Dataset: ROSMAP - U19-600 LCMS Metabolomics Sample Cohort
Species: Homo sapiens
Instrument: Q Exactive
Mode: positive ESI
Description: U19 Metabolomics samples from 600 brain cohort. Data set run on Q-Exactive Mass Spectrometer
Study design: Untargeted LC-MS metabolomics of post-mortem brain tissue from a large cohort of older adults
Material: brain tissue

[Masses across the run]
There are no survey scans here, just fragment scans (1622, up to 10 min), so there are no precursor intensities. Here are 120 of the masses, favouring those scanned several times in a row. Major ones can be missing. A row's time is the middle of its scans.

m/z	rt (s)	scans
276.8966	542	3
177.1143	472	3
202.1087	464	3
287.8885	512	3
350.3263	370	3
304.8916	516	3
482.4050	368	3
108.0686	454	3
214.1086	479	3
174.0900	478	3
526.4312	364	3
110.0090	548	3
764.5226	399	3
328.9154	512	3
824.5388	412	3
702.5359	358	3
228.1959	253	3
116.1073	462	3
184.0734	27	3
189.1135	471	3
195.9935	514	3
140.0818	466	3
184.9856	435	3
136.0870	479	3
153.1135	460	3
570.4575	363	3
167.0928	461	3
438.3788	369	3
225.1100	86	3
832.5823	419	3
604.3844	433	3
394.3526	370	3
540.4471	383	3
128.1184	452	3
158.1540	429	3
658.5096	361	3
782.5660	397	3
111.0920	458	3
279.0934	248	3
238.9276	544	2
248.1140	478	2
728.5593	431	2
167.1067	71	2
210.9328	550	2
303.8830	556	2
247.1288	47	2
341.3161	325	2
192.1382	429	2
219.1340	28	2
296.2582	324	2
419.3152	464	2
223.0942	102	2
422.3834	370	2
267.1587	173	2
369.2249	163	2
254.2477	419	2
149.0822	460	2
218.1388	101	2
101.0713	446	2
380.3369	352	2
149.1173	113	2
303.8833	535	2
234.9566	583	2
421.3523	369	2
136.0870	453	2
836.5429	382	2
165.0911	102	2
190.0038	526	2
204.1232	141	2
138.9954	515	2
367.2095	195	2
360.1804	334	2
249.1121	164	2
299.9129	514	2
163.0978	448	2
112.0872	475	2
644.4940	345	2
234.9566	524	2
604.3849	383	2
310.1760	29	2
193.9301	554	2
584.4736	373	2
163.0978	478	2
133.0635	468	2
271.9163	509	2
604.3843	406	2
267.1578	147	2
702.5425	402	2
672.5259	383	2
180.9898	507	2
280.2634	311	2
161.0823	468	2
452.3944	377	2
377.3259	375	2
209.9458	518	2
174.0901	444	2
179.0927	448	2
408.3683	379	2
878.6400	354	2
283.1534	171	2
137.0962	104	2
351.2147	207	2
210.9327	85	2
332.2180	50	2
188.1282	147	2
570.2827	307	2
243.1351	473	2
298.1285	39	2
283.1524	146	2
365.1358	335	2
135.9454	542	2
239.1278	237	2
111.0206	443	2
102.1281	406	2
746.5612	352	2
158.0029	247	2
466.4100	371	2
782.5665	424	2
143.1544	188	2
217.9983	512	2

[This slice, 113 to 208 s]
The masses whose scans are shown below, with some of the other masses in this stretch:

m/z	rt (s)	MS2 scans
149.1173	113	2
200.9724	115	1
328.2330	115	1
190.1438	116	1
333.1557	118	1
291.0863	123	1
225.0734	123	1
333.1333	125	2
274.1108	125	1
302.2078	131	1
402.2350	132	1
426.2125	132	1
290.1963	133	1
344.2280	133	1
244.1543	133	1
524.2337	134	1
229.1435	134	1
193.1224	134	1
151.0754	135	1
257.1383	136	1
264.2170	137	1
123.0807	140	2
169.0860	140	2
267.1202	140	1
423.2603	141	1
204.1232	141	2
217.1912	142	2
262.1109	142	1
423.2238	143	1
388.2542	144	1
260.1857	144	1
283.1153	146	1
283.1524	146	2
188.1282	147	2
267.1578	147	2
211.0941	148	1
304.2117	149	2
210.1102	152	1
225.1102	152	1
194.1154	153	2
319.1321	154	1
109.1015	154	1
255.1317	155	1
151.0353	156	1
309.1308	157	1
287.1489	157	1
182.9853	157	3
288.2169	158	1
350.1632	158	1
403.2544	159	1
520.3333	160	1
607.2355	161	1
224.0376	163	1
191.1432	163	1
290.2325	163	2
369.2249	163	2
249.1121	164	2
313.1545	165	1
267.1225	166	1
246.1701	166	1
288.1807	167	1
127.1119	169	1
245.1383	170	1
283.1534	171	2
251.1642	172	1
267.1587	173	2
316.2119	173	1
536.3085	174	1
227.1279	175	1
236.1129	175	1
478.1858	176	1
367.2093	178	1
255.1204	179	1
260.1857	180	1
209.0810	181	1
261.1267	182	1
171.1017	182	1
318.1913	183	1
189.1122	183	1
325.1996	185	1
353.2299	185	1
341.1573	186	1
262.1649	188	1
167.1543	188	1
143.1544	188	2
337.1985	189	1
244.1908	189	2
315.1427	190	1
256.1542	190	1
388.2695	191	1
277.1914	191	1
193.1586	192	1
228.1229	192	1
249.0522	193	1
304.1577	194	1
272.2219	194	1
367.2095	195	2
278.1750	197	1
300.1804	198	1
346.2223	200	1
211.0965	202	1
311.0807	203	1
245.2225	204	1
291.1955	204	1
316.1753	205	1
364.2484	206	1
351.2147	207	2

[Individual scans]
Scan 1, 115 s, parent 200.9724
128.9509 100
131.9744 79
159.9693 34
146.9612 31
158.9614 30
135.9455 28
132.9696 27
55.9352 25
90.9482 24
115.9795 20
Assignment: Likely iron adduct ion: FeC5H7NO4+. (p = 0.97)

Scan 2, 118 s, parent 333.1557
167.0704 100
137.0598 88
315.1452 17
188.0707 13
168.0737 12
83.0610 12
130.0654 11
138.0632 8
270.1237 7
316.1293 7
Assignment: [M+H]+ of C16H20N4O4; a weak lead is Glutaminyl-tryptophan, NC(=O)CCC(N)C(=O)NC(Cc1c[nH]c2ccccc12)C(=O)O or something close to it. (p = 0.64).
Peaks:
- 83.0610: C4H7N2+
- 130.0654: C9H8N+
- 137.0598: C8H9O2+
- 167.0704: C9H11O3+
- 188.0707: C11H10NO2+
- 270.1237: C15H16N3O2+ loss of CH5NO2
- 315.1452: C16H19N4O3+ loss of H2O
- 316.1293: C16H18N3O4+ loss of NH3

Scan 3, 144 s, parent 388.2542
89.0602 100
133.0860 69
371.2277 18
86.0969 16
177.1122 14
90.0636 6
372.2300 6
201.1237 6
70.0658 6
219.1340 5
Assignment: Likely Octaethylene glycol, OCCOCCOCCOCCOCCOCCOCCOCCO (C16H34O9, [M+NH4]+). (p = 0.88). Likely class: Organooxygen compounds.
Candidates for C16H34O9 [M+NH4]+, with the chance of each:
- Octaethylene glycol, OCCOCCOCCOCCOCCOCCOCCOCCO 88%
- something else 12%
Peaks:
- 89.0602: C4H9O2+ (piece *CCOCCO)
- 133.0860: C6H13O3+ (piece *CCOCCOCCO)
- 177.1122: C8H17O4+ (piece *CCOCCOCCOCCO)
- 371.2277: C16H35O9+ loss of NH3

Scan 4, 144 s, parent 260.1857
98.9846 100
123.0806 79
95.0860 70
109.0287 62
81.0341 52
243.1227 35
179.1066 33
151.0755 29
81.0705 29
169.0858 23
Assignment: Likely formula C13H22O4 ([M+NH4]+, ion C13H26NO4+). (p = 0.88).
Peaks:
- 81.0341: C5H5O+
- 81.0705: C6H9+
- 95.0860: C7H11+
- 109.0287: C6H5O2+
- 123.0806: C8H11O+
- 179.1066: C11H15O2+

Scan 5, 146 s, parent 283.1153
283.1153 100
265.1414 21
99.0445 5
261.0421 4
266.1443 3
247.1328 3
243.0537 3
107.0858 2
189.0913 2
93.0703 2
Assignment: Ion formula probably C12H20NaO6+. Another ion of the same compound would help confirm this.

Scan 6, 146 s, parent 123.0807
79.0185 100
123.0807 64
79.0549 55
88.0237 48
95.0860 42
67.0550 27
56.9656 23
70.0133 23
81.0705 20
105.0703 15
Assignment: Likely formula C8H10O ([M+H]+, ion C8H11O+). (p = 0.86).
Peaks:
- 67.0550: C5H7+ loss of C3H4O
- 79.0185: C5H3O+ loss of C3H8
- 79.0549: C6H7+ loss of C2H4O
- 81.0705: C6H9+ loss of C2H2O
- 95.0860: C7H11+ loss of CO
- 105.0703: C8H9+ loss of H2O
- 123.0807: C8H11O+ precursor

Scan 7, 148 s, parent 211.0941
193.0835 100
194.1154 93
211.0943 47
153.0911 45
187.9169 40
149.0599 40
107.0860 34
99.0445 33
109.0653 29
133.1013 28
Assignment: Likely formula C9H16O4 ([M+Na]+, ion C9H16NaO4+).

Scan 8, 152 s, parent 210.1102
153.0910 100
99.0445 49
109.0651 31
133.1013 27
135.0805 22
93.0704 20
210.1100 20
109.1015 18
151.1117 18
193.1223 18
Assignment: Ion formula probably C9H17NNaO3+. Another ion of the same compound would help confirm this. (p = 0.63).
Peaks:
- 93.0704: C7H9+
- 99.0445: C5H7O2+
- 109.0651: C7H9O+
- 109.1015: C8H13+
- 135.0805: C9H11O+
- 153.0910: C9H13O2+
- 210.1100: C9H17NNaO3+ precursor

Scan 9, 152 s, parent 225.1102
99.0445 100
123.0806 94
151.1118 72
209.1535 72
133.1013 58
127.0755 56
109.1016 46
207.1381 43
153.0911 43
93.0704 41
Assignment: Small ions: 151.1118 C10H15O+, 127.0755 C7H11O2+, 109.1016 C8H13+, 99.0445 C5H7O2+.

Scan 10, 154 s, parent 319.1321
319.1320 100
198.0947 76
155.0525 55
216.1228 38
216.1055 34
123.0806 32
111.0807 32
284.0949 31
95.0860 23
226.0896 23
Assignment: Ion formula probably C13H23N2O5S+. (p = 0.61).
Candidates for C13H22N2O5S [M+H]+, with the chance of each:
- O=C(O)CCCCCCC1NC(C(=O)NCC(=O)O)CS1 (in silico) 12%
- something else 88%
Peaks:
- 95.0860: C7H11+
- 111.0807: C7H11O+
- 123.0806: C8H11O+
- 155.0525: C8H11OS+
- 198.0947: C10H16NOS+
- 216.1055: C10H18NO2S+
- 216.1228: C10H18NO4+
- 226.0896: C11H16NO2S+ loss of C2H7NO3
- 284.0949: C13H18NO4S+ loss of H2O + NH3
- 319.1320: C13H23N2O5S+ precursor

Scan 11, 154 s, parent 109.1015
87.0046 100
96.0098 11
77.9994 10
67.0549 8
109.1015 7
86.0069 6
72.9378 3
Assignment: Ion formula C8H13+; adduct and structure open. A better scan would help confirm this. Some main peaks are unassigned, so the spectrum may be mixed.

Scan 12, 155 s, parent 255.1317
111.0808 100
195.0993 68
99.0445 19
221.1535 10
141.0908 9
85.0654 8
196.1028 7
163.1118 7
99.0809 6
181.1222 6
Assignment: Small ions: 111.0808 C7H11O+, 99.0809 C6H11O+, 99.0445 C5H7O2+, 85.0654 C5H9O+.

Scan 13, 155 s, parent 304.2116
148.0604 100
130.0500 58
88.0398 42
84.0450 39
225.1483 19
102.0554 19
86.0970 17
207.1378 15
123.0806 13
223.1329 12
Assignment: Ion formula probably C15H30NO5+. (p = 0.78).
Peaks:
- 84.0450: C4H6NO+
- 86.0970: C5H12N+
- 88.0398: C3H6NO2+
- 102.0554: C4H8NO2+
- 123.0806: C8H11O+
- 130.0500: C5H8NO3+
- 148.0604: C5H10NO4+
- 207.1378: C13H19O2+
- 223.1329: C13H19O3+
- 225.1483: C13H21O3+

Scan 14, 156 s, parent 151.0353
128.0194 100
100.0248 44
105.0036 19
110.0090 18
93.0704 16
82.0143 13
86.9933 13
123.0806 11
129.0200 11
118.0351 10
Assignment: Likely magnesium adduct ion: MgC5H7N2O2+. (p = 0.79)

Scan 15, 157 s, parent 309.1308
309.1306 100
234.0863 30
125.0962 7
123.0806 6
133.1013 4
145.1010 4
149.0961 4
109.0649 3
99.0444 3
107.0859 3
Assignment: Ion formula probably C14H22NaO6+. (p = 0.80).
Candidates for C14H22O6 [M+Na]+, with the chance of each:
- (6-acetyloxy-3,6-dimethyl-2,7-dioxooctan-3-yl) acetate, CC(=O)OC(C)(CCC(C)(OC(C)=O)C(C)=O)C(C)=O 14%
- COc1cc(CCCO)cc(OC)c1OC(CO)CO 12%
- C=C(C)OC1C(C)OC(CCOC(C)=O)C1OC(C)=O 7%
- something else 67%
Peaks:
- 99.0444: C5H7O2+
- 107.0859: C8H11+
- 109.0649: C7H9O+
- 123.0806: C8H11O+
- 125.0962: C8H13O+
- 133.1013: C10H13+
- 145.1010: C11H13+
- 149.0961: C10H13O+
- 234.0863: C11H15NaO4+•
- 309.1306: C14H22NaO6+ precursor

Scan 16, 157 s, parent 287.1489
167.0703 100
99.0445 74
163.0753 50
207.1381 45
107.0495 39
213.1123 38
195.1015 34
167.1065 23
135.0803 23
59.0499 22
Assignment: Likely formula C14H22O6 ([M+H]+, ion C14H23O6+). (p = 0.81).
Peaks:
- 59.0499: C3H7O+
- 99.0445: C5H7O2+
- 107.0495: C7H7O+
- 135.0803: C9H11O+
- 167.0703: C9H11O3+
- 167.1065: C10H15O2+
- 195.1015: C11H15O3+ loss of C3H8O3
- 207.1381: C13H19O2+ loss of CH4O4
- 213.1123: C11H17O4+ loss of C3H6O2

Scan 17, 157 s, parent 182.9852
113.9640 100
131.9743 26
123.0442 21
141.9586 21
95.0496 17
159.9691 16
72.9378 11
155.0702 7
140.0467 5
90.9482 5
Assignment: Likely iron adduct ion: FeC5H7N2O2+. (p = 0.88)

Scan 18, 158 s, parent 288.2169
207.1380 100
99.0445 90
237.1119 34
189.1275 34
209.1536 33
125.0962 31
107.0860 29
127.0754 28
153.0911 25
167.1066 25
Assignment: Likely formula C15H26O4 ([M+NH4]+, ion C15H30NO4+). (p = 0.80).
Peaks:
- 99.0445: C5H7O2+
- 107.0860: C8H11+
- 125.0962: C8H13O+
- 127.0754: C7H11O2+
- 153.0911: C9H13O2+
- 189.1275: C13H17O+
- 207.1380: C13H19O2+
- 209.1536: C13H21O2+

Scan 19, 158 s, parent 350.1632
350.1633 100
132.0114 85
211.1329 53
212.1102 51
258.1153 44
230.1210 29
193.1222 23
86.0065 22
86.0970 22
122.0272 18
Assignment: Ion formula probably C15H28NO6S+. (p = 0.57).
Peaks:
- 86.0065: C3H4NS+
- 86.0970: C5H12N+
- 122.0272: C3H8NO2S+
- 132.0114: C4H6NO2S+
- 193.1222: C12H17O2+
- 211.1329: C12H19O3+
- 212.1102: C11H18NOS+
- 230.1210: C11H20NO2S+
- 350.1633: C15H28NO6S+ precursor

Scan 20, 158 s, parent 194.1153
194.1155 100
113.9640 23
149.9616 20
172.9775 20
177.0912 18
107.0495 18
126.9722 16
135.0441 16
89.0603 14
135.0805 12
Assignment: Small ions: 89.0603 C4H9O2+. Possible markers: 89.0603 (polyethylene glycol unit).

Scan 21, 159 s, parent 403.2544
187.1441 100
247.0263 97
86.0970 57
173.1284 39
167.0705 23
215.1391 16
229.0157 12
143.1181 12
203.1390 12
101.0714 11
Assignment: Small ions: 173.1284 C8H17N2O2+, 143.1181 C7H15N2O+, 101.0714 C4H9N2O+, 86.0970 C5H12N+. Possible markers: 86.0970 (leucine or isoleucine immonium).

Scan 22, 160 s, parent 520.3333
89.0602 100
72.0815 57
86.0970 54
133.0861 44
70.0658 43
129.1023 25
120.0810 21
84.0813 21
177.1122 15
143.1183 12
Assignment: Ion formula probably C22H50NO12+. (p = 0.81). Likely class: Organooxygen compounds.
Peaks:
- 89.0602: C4H9O2+
- 133.0861: C6H13O3+
- 177.1122: C8H17O4+

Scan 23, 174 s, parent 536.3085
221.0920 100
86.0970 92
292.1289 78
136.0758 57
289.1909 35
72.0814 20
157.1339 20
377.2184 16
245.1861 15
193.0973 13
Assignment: Ion formula probably C26H42N5O7+. (p = 0.64).
Candidates for C26H41N5O7 [M+H]+, with the chance of each:
- CCC(C)C(NC(=O)C(CC(C)C)NC(=O)C(C)NC(=O)CNC(=O)C(N)Cc1ccc(O)cc1)C(=O)O (in silico) 6%
- CCC(C)C(N)C(=O)NC(Cc1ccc(O)cc1)C(=O)NC(CC(C)C)C(=O)NCC(=O)NC(C)C(=O)O 4%
- something else 90%
Peaks:
- 72.0814: C4H10N+
- 86.0970: C5H12N+
- 136.0758: C8H10NO+
- 157.1339: C8H17N2O+
- 193.0973: C10H13N2O2+
- 221.0920: C11H13N2O3+
- 245.1861: C12H25N2O3+
- 289.1909: C17H25N2O2+
- 377.2184: C19H29N4O4+

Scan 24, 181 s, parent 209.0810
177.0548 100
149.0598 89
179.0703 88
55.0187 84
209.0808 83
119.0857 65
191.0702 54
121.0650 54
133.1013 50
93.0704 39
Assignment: Ion formula C11H13O4+; adduct and structure open. (p = 1.00).
Peaks:
- 55.0187: C3H3O+
- 93.0704: C7H9+
- 119.0857: C9H11+ loss of C2H2O4
- 121.0650: C8H9O+ loss of C3H4O3
- 149.0598: C9H9O2+ loss of C2H4O2
- 177.0548: C10H9O3+ loss of CH4O
- 179.0703: C10H11O3+ loss of CH2O
- 191.0702: C11H11O3+ loss of H2O
- 209.0808: C11H13O4+ precursor

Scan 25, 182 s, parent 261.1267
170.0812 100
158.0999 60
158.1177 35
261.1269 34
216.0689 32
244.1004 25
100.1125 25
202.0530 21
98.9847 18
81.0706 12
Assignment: Likely formula C11H20N2O3S ([M+H]+, ion C11H21N2O3S+). (p = 0.81).
Candidates for C11H20N2O3S [M+H]+, with the chance of each:
- 2-[(2-pentyl-1,3-thiazolidine-4-carbonyl)amino]acetic acid, CCCCCC1NC(C(=O)NCC(=O)O)CS1 48%
- something else 52%
Peaks:
- 81.0706: C6H9+
- 100.1125: C6H14N+
- 158.0999: C8H16NS+
- 158.1177: C8H16NO2+
- 170.0812: C8H12NO3+ loss of C3H9NS
- 202.0530: C8H12NO3S+ loss of C3H9N
- 216.0689: C9H14NO3S+ loss of C2H7N
- 244.1004: C11H18NO3S+ loss of NH3
- 261.1269: C11H21N2O3S+ precursor

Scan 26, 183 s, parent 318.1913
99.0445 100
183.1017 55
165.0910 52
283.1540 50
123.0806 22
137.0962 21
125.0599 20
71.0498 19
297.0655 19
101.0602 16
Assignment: Likely formula C15H24O6 ([M+NH4]+, ion C15H28NO6+). (p = 0.92).
Peaks:
- 71.0498: C4H7O+
- 99.0445: C5H7O2+
- 101.0602: C5H9O2+
- 123.0806: C8H11O+
- 125.0599: C7H9O2+
- 137.0962: C9H13O+
- 165.0910: C10H13O2+
- 183.1017: C10H15O3+
- 283.1540: C15H23O5+ loss of H2O + NH3

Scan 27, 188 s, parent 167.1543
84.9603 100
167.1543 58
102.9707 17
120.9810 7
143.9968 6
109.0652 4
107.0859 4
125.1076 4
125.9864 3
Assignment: Ion formula probably C10H19N2+. This spectrum alone may not be enough to confirm it. Some main peaks are unassigned, so the spectrum may be mixed.

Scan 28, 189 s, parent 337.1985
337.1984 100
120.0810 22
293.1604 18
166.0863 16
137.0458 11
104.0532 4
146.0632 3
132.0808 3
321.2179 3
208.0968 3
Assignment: Small ions: 137.0458 C5H5N4O+, 132.0808 C9H10N+, 120.0810 C8H10N+. Possible markers: 120.0810 (phenylalanine immonium).

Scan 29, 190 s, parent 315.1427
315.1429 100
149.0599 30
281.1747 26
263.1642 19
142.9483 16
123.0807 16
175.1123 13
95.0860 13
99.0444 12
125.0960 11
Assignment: Small ions: 125.0960 C8H13O+, 123.0807 C8H11O+, 99.0444 C5H7O2+, 95.0860 C7H11+.

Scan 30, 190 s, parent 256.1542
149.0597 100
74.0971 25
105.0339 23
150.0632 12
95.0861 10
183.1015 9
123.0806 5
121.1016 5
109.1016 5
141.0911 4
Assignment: Ion formula C13H22NO4+; adduct and structure open. Some main peaks are unassigned, so the spectrum may be mixed.

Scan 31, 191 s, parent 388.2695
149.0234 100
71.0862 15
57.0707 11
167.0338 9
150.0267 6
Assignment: Ion formula probably C20H38NO6+. (p = 0.53).
Peaks:
- 57.0707: C4H9+
- 71.0862: C5H11+
- 149.0234: C8H5O3+
- 167.0338: C8H7O4+

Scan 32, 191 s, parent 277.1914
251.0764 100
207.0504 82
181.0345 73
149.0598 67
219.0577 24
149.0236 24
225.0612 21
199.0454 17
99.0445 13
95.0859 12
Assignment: Small ions: 99.0445 C5H7O2+, 95.0859 C7H11+.

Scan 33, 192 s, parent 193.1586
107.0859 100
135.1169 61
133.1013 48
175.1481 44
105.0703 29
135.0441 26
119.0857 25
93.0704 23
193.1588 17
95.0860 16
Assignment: Likely formula C13H20O ([M+H]+, ion C13H21O+). (p = 0.75).
Candidates for C13H20O [M+H]+, with the chance of each:
- Ionone, CC(=O)C=CC1C(C)=CCCC1(C)C 9%
- 1-(3-methyl-6-prop-1-en-2-ylcyclohex-2-en-1-yl)propan-2-one, C=C(C)C1CCC(C)=CC1CC(C)=O 5%
- pseudoionone, CC(=O)C=CC=C(C)CCC=C(C)C 4%
- something else 82%
Peaks:
- 93.0704: C7H9+
- 95.0860: C7H11+ loss of C6H10O
- 105.0703: C8H9+ loss of C5H12O
- 107.0859: C8H11+ loss of C5H10O
- 119.0857: C9H11+ loss of C4H10O
- 133.1013: C10H13+ loss of C3H8O
- 135.1169: C10H15+ loss of C3H6O
- 175.1481: C13H19+ loss of H2O
- 193.1588: C13H21O+ precursor

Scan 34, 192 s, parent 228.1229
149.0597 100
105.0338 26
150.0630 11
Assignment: Likely 2-(2-Hydroxyethoxy)ethyl benzoate, O=C(OCCOCCO)c1ccccc1 (C11H14O4, [M+NH4]+). (p = 0.82). Likely class: Benzene and substituted derivatives.
Candidates for C11H14O4 [M+NH4]+, with the chance of each:
- 2-(2-Hydroxyethoxy)ethyl benzoate, O=C(OCCOCCO)c1ccccc1 82%
- something else 18%
Peaks:
- 105.0338: C7H5O+ benzoyl
- 149.0597: C9H9O2+ (piece *CCOC(=O)c1ccccc1)

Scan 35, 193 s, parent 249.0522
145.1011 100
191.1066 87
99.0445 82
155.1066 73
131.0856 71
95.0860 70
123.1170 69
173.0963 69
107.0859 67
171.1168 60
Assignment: Comes out with scan 34, and the two masses fit one molecule, C11H14O4, as [M+NH4]+ there and [M+K]+ here. So this ion is probably C11H14KO4+.

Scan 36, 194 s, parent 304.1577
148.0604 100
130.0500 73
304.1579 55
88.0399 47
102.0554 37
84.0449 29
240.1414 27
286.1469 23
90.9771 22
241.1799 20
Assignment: Ion formula probably C14H26NO4S+. (p = 0.70).
Peaks:
- 84.0449: C4H6NO+
- 88.0399: C3H6NO2+
- 102.0554: C4H8NO2+
- 130.0500: C5H8NO3+
- 148.0604: C5H10NO4+
- 240.1414: C13H22NOS+ loss of CH2O2 + H2O
- 241.1799: C14H25O3+ loss of HNOS
- 286.1469: C14H24NO3S+ loss of H2O
- 304.1579: C14H26NO4S+ precursor

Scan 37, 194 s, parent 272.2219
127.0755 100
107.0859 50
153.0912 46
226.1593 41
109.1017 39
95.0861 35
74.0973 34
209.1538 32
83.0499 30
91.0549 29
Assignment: Ion formula C15H30NO3+; adduct and structure open. (p = 0.92).
Peaks:
- 83.0499: C5H7O+
- 91.0549: C7H7+
- 95.0861: C7H11+
- 107.0859: C8H11+
- 109.1017: C8H13+
- 127.0755: C7H11O2+
- 209.1538: C13H21O2+

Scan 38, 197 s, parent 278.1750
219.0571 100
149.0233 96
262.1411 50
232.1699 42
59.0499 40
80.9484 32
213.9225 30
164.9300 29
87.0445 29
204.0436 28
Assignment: Ion formula probably C16H24NO3+. Some main peaks are unassigned, so the spectrum may be mixed.

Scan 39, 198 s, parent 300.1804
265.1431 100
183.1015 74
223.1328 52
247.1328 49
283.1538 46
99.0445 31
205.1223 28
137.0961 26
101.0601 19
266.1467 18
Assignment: Likely formula C15H22O5 ([M+NH4]+, ion C15H26NO5+). (p = 0.97).
Candidates for C15H22O5 [M+NH4]+, with the chance of each:
- artemisinin, CC1CCC2C(C)C(=O)OC3OC4(C)CCC1C32OO4 6%
- 3,4-dimethyl-5-carboxyethyl-2-furanhexanoic acid, Cc1c(CCCCCC(=O)O)oc(CCC(=O)O)c1C 5%
- CC1CCC23OOC(C)(O2)C2OC3(C1)C(C)C(=O)C2C 4%
- 4,4-bis(2-oxopropyl)nonane-2,5,8-trione, CC(=O)CCC(=O)C(CC(C)=O)(CC(C)=O)CC(C)=O 4%
- something else 81%
Peaks:
- 99.0445: C5H7O2+
- 101.0601: C5H9O2+
- 137.0961: C9H13O+
- 183.1015: C10H15O3+
- 205.1223: C13H17O2+
- 223.1328: C13H19O3+ loss of C2H7NO2
- 247.1328: C15H19O3+ loss of 2 H2O + NH3
- 283.1538: C15H23O5+ loss of NH3

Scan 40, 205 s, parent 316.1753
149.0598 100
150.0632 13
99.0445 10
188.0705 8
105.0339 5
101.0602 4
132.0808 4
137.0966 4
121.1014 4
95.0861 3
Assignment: Likely 2-[2-[2-(2-hydroxyethoxy)ethoxy]ethoxy]ethyl benzoate, O=C(OCCOCCOCCOCCO)c1ccccc1 (C15H22O6, [M+NH4]+). (p = 0.72).
Candidates for C15H22O6 [M+NH4]+, with the chance of each:
- 2-[2-[2-(2-hydroxyethoxy)ethoxy]ethoxy]ethyl benzoate, O=C(OCCOCCOCCOCCO)c1ccccc1 72%
- something else 28%
Peaks:
- 99.0445: C5H7O2+
- 101.0602: C5H9O2+
- 105.0339: C7H5O+ benzoyl
- 149.0598: C9H9O2+ (piece *CCOC(=O)c1ccccc1)

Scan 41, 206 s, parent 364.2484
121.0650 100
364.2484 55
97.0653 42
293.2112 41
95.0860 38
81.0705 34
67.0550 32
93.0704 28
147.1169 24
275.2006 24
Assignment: Likely formula C21H30O4 ([M+NH4]+, ion C21H34NO4+). (p = 1.00).
Candidates for C21H30O4 [M+NH4]+, with the chance of each:
- Corticosterone, CC12CCC(=O)C=C1CCC1C2C(O)CC2(C)C(C(=O)CO)CCC12 9%
- Algestone, CC(=O)C1(O)C(O)CC2C3CCC4=CC(=O)CCC4(C)C3CCC21C 6%
- Methyl 7,15-dihydroxydehydroabietate, COC(=O)C1(C)CCCC2(C)c3ccc(C(C)(C)O)cc3C(O)CC12 4%
- CC12CCC(=O)C=C1CCC1C2CCC23COC(O)(CO)C2CCC13 4%
- something else 77%
Peaks:
- 67.0550: C5H7+
- 81.0705: C6H9+
- 93.0704: C7H9+
- 95.0860: C7H11+
- 97.0653: C6H9O+
- 121.0650: C8H9O+
- 147.1169: C11H15+
- 275.2006: C18H27O2+ loss of C3H7NO2
- 293.2112: C18H29O3+ loss of C3H5NO
- 364.2484: C21H34NO4+ precursor

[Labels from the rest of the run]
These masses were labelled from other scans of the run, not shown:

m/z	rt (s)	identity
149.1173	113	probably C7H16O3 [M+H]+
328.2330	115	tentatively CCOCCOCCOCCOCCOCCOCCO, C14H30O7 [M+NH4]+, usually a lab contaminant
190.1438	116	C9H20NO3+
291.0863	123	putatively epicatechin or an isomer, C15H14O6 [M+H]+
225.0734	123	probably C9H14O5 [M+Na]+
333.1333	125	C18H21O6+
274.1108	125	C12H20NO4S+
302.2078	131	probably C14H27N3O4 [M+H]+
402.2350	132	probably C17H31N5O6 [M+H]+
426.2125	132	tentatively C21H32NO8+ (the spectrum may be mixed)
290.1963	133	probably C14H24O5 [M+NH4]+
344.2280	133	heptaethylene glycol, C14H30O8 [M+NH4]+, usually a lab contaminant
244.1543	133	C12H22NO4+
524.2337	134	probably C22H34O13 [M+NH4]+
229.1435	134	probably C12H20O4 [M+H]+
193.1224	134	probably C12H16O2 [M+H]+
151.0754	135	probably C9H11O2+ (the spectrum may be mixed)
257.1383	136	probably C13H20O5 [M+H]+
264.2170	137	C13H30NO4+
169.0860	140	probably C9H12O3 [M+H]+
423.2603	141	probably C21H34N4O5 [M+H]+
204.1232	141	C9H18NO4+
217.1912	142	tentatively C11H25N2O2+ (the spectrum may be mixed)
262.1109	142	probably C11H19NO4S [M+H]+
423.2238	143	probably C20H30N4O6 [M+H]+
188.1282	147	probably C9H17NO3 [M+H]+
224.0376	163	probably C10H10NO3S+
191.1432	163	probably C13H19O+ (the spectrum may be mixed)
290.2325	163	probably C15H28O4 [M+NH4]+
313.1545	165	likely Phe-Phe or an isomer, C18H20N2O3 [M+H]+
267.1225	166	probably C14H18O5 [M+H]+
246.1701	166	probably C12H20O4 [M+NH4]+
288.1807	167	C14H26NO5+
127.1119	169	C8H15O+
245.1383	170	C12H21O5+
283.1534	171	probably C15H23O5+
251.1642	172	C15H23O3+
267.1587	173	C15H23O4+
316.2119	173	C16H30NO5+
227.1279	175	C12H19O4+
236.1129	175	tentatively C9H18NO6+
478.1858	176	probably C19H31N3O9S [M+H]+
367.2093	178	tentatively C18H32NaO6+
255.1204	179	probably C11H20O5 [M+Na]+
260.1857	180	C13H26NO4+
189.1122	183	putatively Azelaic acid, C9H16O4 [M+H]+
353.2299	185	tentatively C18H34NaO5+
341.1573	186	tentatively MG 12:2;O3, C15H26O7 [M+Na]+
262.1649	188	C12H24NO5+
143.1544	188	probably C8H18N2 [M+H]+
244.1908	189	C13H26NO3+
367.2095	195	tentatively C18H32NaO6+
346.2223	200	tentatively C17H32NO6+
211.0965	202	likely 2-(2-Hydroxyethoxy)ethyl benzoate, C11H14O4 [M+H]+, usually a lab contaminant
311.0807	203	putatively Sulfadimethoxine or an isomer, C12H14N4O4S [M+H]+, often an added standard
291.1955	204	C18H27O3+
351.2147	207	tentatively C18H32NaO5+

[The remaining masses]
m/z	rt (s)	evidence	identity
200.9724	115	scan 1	probably an iron adduct ion
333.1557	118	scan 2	tentatively Glutaminyl-tryptophan or an isomer, C16H20N4O4 [M+H]+
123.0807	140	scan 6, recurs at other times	probably C8H10O [M+H]+ (perhaps background, or a peak's tail)
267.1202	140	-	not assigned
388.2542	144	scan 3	likely Octaethylene glycol, C16H34O9 [M+NH4]+, usually a lab contaminant
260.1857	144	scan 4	probably C13H22O4 [M+NH4]+
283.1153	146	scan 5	tentatively C12H20NaO6+
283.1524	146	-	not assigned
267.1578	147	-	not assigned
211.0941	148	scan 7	probably C9H16O4 [M+Na]+
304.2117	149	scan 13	tentatively C15H30NO5+
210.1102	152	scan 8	tentatively C9H17NNaO3+
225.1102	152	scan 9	not assigned
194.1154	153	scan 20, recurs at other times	not assigned (perhaps background, or a peak's tail)
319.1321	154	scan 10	tentatively C13H23N2O5S+
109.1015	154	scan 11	probably C8H13+ (the spectrum may be mixed)
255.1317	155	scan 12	not assigned
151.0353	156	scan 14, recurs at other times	probably a magnesium adduct ion (perhaps background, or a peak's tail)
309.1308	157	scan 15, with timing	probably [M+Na]+ of the molecule that gives 287.1489 (C14H22O6)
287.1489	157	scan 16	probably C14H22O6 [M+H]+
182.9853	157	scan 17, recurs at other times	probably an iron adduct ion (perhaps background, or a peak's tail)
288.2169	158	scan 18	probably C15H26O4 [M+NH4]+
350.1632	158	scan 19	tentatively C15H28NO6S+
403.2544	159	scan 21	not assigned
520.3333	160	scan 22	tentatively C22H50NO12+
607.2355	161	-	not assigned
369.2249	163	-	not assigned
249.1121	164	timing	probably [M+H-H2O]+ of the molecule that gives 267.1225 (C14H18O5)
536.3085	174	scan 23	tentatively C26H42N5O7+
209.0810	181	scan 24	C11H13O4+
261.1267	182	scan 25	probably C11H20N2O3S [M+H]+
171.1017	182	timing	probably [M+H-H2O]+ of the molecule that gives 189.1122 (putatively Azelaic acid)
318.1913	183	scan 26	probably C15H24O6 [M+NH4]+
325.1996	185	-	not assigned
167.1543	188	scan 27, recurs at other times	tentatively C10H19N2+ (the spectrum may be mixed) (perhaps background, or a peak's tail)
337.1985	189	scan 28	not assigned
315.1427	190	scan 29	not assigned
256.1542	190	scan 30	probably C13H22NO4+ (the spectrum may be mixed)
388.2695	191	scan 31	tentatively C20H38NO6+
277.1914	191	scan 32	not assigned
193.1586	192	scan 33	probably C13H20O [M+H]+
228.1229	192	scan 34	likely 2-(2-Hydroxyethoxy)ethyl benzoate, C11H14O4 [M+NH4]+, usually a lab contaminant
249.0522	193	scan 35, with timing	probably [M+K]+ of the molecule that gives 228.1229 (likely 2-(2-Hydroxyethoxy)ethyl benzoate), usually a lab contaminant
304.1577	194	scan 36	tentatively C14H26NO4S+
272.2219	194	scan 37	C15H30NO3+
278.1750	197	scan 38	tentatively C16H24NO3+ (the spectrum may be mixed)
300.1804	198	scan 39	probably C15H22O5 [M+NH4]+
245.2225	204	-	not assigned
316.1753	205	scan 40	likely 2-[2-[2-(2-hydroxyethoxy)ethoxy]ethoxy]ethyl benzoate, C15H22O6 [M+NH4]+, usually a lab contaminant
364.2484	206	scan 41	probably C21H30O4 [M+NH4]+

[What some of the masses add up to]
- At 157 s, 2 masses probably come from one molecule, C14H22O6: 287.1489 [M+H]+ and 309.1308 [M+Na]+.
- At 166 s, 2 masses probably come from one molecule, C14H18O5: 267.1225 [M+H]+ and 249.1121 [M+H-H2O]+.
- At 183 s, 2 masses probably come from one molecule, putatively Azelaic acid (C9H16O4): 189.1122 [M+H]+ and 171.1017 [M+H-H2O]+.
- At 192 s, 2 masses probably come from one molecule, likely 2-(2-Hydroxyethoxy)ethyl benzoate (C11H14O4), usually a lab contaminant: 228.1229 [M+NH4]+ and 249.0522 [M+K]+.